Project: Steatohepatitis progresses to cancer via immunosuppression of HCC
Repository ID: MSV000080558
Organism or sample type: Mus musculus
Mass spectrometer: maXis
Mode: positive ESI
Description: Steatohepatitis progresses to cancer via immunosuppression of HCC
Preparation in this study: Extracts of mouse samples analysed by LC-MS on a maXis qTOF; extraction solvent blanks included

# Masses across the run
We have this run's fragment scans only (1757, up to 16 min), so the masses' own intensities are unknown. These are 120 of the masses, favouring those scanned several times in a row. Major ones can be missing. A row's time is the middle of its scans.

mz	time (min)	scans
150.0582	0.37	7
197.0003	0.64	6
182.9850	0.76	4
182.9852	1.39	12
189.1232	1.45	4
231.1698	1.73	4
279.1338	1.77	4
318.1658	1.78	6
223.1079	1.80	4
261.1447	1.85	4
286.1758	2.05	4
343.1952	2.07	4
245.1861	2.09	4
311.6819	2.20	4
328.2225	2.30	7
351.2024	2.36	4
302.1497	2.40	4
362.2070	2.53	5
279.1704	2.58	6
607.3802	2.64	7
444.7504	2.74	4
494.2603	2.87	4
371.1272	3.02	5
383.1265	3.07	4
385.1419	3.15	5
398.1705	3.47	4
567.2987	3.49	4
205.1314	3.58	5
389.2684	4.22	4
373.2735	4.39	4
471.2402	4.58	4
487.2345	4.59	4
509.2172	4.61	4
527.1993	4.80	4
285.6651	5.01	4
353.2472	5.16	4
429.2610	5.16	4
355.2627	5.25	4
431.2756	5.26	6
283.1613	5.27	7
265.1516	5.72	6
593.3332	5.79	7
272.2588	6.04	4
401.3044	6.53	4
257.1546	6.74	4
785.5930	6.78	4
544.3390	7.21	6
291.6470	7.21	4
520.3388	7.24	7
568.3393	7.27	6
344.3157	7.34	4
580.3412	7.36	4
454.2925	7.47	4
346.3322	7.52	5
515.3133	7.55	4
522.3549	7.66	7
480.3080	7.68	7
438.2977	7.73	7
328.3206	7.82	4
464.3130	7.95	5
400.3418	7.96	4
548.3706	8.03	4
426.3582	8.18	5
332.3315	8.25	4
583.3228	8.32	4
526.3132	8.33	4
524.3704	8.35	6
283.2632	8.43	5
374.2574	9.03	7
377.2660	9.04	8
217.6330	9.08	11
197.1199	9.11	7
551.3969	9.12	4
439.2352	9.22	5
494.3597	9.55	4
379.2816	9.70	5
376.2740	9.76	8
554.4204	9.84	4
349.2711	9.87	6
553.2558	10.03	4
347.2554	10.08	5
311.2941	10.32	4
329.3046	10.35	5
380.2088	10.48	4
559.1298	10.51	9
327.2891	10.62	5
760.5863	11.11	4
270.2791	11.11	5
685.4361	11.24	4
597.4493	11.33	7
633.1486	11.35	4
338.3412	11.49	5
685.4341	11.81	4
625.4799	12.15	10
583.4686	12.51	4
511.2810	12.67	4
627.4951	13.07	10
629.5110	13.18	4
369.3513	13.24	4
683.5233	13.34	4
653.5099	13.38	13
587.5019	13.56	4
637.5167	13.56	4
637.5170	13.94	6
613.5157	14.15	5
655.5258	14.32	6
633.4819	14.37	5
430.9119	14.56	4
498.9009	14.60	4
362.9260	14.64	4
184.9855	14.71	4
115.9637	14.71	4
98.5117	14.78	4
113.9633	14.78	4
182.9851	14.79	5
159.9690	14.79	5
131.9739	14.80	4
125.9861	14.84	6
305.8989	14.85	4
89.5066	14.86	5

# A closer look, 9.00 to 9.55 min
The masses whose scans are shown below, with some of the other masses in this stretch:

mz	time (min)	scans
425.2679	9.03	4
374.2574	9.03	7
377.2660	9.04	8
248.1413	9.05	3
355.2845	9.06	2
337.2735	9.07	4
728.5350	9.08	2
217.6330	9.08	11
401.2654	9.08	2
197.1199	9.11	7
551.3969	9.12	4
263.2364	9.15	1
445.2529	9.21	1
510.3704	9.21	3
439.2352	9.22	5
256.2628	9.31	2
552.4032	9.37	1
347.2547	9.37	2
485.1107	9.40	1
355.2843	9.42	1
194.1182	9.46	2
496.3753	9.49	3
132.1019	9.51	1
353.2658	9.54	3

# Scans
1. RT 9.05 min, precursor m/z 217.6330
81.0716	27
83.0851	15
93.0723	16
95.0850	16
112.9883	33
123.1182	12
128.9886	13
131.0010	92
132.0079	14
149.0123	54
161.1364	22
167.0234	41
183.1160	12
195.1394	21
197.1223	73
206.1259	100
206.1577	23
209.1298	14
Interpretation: Not annotated.

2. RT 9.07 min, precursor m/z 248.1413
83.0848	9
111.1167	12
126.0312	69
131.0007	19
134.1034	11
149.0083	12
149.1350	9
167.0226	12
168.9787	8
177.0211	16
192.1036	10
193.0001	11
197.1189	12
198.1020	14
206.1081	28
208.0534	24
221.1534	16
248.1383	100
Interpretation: Low-mass fragments fit 111.1167 C8H15+, 83.0848 C6H11+.

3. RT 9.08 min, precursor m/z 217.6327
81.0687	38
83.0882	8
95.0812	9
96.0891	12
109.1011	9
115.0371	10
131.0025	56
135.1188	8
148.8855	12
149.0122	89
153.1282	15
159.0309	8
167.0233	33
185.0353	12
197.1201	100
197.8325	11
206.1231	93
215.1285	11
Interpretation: Not annotated.

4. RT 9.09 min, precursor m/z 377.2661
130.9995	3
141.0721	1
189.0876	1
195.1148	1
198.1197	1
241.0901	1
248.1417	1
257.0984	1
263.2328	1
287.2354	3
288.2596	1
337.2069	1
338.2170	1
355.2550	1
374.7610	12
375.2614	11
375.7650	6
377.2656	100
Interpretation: Ion formula probably C23H37O4+. This scan alone may not settle the call.

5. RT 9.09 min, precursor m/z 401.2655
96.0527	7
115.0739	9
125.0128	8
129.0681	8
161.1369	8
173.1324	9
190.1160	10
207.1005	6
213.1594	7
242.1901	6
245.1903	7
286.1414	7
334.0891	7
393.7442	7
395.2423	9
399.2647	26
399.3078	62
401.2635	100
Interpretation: Ion formula probably C23H38NaO4+. This scan alone may not settle the call.

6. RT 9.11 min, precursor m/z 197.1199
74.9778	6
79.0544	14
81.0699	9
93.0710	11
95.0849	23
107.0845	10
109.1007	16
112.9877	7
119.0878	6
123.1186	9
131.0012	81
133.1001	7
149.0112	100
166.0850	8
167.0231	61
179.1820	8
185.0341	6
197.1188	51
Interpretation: Not annotated.

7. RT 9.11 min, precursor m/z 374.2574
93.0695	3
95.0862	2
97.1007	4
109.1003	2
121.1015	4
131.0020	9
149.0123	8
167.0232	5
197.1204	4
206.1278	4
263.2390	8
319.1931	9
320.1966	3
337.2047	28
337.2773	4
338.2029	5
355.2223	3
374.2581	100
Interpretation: Low-mass fragments fit 121.1015 C9H13+, 109.1003 C8H13+, 97.1007 C7H13+, 95.0862 C7H11+, 93.0695 C7H9+.

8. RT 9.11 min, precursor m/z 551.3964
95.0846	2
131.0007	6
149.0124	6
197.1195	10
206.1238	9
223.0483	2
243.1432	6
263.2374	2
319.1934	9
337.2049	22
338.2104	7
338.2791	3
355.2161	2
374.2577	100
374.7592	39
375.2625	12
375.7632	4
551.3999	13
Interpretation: Ion formula probably C31H56N2O4P+. Another ion of the same compound would help confirm this.

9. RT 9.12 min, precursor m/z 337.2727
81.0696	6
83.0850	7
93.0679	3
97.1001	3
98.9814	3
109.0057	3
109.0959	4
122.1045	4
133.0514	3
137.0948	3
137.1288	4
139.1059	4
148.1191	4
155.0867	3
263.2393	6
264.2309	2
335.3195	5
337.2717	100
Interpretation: Ion formula probably C21H37O3+.

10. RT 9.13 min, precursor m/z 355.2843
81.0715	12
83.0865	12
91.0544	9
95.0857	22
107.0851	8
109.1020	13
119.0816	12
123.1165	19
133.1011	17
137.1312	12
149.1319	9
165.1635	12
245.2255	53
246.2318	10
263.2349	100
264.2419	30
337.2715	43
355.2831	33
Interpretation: C21H38O4, seen as [M+H]+: MG 18:2. (monoacylglycerol).
Fragment ions:
- 355.2831 C21H39O4+ (precursor)
- 337.2715 C21H37O3+ loss of H2O
- 245.2255 C18H29+
- 165.1635 C12H21+
- 149.1319 C11H17+
- 133.1011 C10H13+
- 123.1165 C9H15+
- 107.0851 C8H11+
- 95.0857 C7H11+
- 91.0544 C7H7+

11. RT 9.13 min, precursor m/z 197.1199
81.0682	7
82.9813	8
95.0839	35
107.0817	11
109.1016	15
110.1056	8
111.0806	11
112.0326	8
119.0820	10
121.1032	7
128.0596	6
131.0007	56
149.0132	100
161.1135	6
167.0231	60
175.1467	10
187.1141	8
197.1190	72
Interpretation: No confident match or formula.

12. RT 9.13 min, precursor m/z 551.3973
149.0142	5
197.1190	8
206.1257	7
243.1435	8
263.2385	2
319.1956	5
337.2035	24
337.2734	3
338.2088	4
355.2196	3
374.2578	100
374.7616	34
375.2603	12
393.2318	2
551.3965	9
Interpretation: Ion formula probably C31H56N2O4P+. Another ion of the same compound would help confirm this.

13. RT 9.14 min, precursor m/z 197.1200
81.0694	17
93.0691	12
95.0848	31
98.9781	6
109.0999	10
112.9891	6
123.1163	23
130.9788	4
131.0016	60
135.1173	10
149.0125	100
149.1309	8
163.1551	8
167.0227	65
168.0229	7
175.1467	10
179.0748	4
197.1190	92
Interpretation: No confident match or formula.

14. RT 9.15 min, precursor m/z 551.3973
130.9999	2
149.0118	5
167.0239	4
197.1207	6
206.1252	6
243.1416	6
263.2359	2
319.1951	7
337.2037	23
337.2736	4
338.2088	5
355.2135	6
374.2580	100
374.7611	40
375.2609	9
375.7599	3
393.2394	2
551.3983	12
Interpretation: Ion formula probably C31H56N2O4P+. Another ion of the same compound would help confirm this.
Fragment ions:
- 551.3983 C31H56N2O4P+ (precursor)
- 355.2135 C18H32N2O3P+

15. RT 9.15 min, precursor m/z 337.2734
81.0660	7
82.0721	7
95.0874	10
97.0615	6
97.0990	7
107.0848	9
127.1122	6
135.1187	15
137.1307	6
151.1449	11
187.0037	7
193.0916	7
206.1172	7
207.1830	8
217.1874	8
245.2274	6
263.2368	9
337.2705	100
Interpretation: Elutes with scan 10, and the two masses fit one molecule, C21H38O4, as [M+H]+ there and [M+H-H2O]+ here. Without that clue: Low-mass fragments fit 127.1122 C8H15O+, 107.0848 C8H11+.

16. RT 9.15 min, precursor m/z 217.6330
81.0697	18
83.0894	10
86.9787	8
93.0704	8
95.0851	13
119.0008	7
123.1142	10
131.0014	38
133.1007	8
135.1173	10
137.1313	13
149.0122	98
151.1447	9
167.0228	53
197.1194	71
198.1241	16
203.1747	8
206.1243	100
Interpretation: Not annotated.

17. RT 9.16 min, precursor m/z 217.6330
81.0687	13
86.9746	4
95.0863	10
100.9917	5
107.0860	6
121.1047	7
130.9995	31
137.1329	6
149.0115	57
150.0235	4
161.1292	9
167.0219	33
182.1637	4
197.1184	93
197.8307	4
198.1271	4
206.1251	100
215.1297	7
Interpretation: Not annotated.

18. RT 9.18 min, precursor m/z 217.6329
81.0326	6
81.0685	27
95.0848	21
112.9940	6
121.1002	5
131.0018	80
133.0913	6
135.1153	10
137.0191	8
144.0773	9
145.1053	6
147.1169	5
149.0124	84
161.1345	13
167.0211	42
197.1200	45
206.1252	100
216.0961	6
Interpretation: Unknown.

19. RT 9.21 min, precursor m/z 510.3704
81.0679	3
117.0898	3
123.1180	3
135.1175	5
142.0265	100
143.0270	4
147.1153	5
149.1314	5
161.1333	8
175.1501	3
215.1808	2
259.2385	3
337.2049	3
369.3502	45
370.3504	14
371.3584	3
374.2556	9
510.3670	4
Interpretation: Likely CC(C)CCCC(C)C1CCC2C3CC=C4CC(OP(=O)(O)OCCN)CCC4(C)C3CCC12C or a close isomer (C29H52NO4P, [M+H]+). Class: Steroids and steroid derivatives.
Fragment ions:
- 510.3670 C29H53NO4P+ (precursor)
- 369.3502 C27H45+
- 149.1314 C11H17+
- 142.0265 C2H9NO4P+
- 135.1175 C10H15+
Structure candidates for C29H52NO4P [M+H]+, most likely first:
- CC(C)CCCC(C)C1CCC2C3CC=C4CC(OP(=O)(O)OCCN)CCC4(C)C3CCC12C (0.35)
- not listed (0.65)

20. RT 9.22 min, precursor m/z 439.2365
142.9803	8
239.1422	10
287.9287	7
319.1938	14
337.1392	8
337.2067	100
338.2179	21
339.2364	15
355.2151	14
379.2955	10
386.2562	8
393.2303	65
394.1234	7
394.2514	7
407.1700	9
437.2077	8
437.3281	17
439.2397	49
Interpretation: Ranked ion formulas (unconfirmed): C21H35N4O4S+ 0.15. Mass differences fit CH2O2 to 393.2303.

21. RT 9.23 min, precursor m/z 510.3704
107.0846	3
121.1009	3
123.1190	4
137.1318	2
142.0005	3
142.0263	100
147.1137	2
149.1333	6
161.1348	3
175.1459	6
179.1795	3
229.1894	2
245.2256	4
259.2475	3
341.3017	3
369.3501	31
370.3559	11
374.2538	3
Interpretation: Likely CC(C)CCCC(C)C1CCC2C3CC=C4CC(OP(=O)(O)OCCN)CCC4(C)C3CCC12C or a close isomer (C29H52NO4P, [M+H]+). Class: Steroids and steroid derivatives.
Fragment ions:
- 369.3501 C27H45+
- 245.2256 C18H29+
- 142.0263 C2H9NO4P+
Structure candidates for C29H52NO4P [M+H]+, most likely first:
- CC(C)CCCC(C)C1CCC2C3CC=C4CC(OP(=O)(O)OCCN)CCC4(C)C3CCC12C (0.34)
- not listed (0.66)

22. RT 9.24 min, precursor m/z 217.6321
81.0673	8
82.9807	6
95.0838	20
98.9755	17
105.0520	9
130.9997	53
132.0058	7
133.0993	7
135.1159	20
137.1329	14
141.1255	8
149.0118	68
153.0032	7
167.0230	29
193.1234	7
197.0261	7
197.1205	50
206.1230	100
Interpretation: Not annotated.

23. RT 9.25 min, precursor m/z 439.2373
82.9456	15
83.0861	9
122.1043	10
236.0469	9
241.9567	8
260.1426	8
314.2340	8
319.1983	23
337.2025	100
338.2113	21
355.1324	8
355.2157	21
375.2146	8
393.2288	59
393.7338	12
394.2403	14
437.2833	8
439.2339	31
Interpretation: Low-mass fragments fit 83.0861 C6H11+.

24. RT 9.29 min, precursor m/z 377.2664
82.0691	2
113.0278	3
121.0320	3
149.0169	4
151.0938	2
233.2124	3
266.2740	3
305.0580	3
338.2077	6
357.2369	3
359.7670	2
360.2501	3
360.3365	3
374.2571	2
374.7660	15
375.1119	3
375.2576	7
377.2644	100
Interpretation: Appears at about the same time as scan 10, and together they fit one molecule, C21H38O4, as [M+H]+ there and [M+Na]+ here. So this ion is probably C21H38NaO4+.

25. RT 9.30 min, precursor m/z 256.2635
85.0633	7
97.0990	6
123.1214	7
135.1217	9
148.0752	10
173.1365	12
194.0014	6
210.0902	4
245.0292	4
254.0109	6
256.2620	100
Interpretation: Ion formula probably C16H34NO+. This scan alone may not settle the call.

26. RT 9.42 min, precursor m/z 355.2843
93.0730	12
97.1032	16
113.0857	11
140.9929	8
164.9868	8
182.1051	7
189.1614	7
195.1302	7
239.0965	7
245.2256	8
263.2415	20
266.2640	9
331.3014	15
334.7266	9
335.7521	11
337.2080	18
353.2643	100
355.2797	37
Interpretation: Ion formula probably C21H39O4+. Some main peaks are unassigned, so the spectrum may be mixed.

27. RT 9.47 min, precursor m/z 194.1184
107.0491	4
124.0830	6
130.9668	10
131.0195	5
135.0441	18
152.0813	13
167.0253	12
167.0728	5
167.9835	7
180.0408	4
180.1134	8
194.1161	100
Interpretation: Ion formula probably C11H16NO2+. This scan alone may not settle the call.

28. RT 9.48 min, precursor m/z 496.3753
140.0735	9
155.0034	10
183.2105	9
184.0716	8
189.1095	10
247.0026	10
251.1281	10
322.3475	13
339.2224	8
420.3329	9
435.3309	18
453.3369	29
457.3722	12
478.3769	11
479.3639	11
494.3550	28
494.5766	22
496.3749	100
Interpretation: Composition C25H55NO6P+; not identified further. This scan alone may not settle the call.

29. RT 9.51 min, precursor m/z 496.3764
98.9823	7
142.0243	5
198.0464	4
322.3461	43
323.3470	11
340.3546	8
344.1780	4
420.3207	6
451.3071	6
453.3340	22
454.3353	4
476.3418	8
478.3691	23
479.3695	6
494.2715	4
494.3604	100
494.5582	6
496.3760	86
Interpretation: Ion formula probably C25H55NO6P+. This scan alone may not settle the call.

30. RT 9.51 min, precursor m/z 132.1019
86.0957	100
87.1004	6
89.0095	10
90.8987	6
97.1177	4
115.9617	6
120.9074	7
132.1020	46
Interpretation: Ion C6H14NO2+, likely [M+H]+ of C6H13NO2; structure open. Class: Carboxylic acids and derivatives. This scan alone may not settle the call.
Fragment ions:
- 132.1020 C6H14NO2+ (precursor)
- 86.0957 C5H12N+ loss of CH2O2
Structure candidates for C6H13NO2 [M+H]+, most likely first:
- Leucine, CC(C)CC(N)C(=O)O (0.47)
- Isoleucine, CCC(C)C(N)C(=O)O (0.06)
- not listed (0.47)

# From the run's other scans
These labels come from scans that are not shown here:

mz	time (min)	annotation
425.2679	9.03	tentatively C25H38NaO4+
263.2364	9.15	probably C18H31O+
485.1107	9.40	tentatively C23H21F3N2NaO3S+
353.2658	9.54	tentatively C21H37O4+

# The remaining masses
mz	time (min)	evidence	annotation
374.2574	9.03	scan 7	not assigned
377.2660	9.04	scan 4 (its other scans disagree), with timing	tentatively C23H37O4+, though it may just be [M+Na]+ of the molecule that gives 355.2845 (putatively MG 18:2)
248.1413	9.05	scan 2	not assigned
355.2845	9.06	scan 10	putatively MG 18:2, C21H38O4 [M+H]+
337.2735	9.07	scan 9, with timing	probably [M+H-H2O]+ of the molecule that gives 355.2845 (putatively MG 18:2)
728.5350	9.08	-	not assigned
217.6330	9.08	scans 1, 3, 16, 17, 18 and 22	not assigned
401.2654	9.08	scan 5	tentatively C23H38NaO4+
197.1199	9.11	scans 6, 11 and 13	not assigned
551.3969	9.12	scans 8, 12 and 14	tentatively C31H56N2O4P+
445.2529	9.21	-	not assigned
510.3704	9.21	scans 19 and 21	likely CC(C)CCCC(C)C1CCC2C3CC=C4CC(OP(=O)(O)OCCN)CCC4(C)C3CCC12C or an isomer, C29H52NO4P [M+H]+
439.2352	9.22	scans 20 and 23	not assigned
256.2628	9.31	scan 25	tentatively C16H34NO+
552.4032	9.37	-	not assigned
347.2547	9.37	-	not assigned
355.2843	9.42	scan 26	tentatively C21H39O4+ (the spectrum may be mixed)
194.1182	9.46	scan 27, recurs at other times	tentatively C11H16NO2+ (perhaps background, or a peak's tail)
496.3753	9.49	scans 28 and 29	probably C25H55NO6P+
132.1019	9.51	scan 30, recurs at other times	probably C6H13NO2 [M+H]+ (perhaps background, or a peak's tail)

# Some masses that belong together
- At 9.06 min, 2 masses probably come from one molecule, putatively MG 18:2 (C21H38O4): 355.2845 [M+H]+ and 337.2735 [M+H-H2O]+.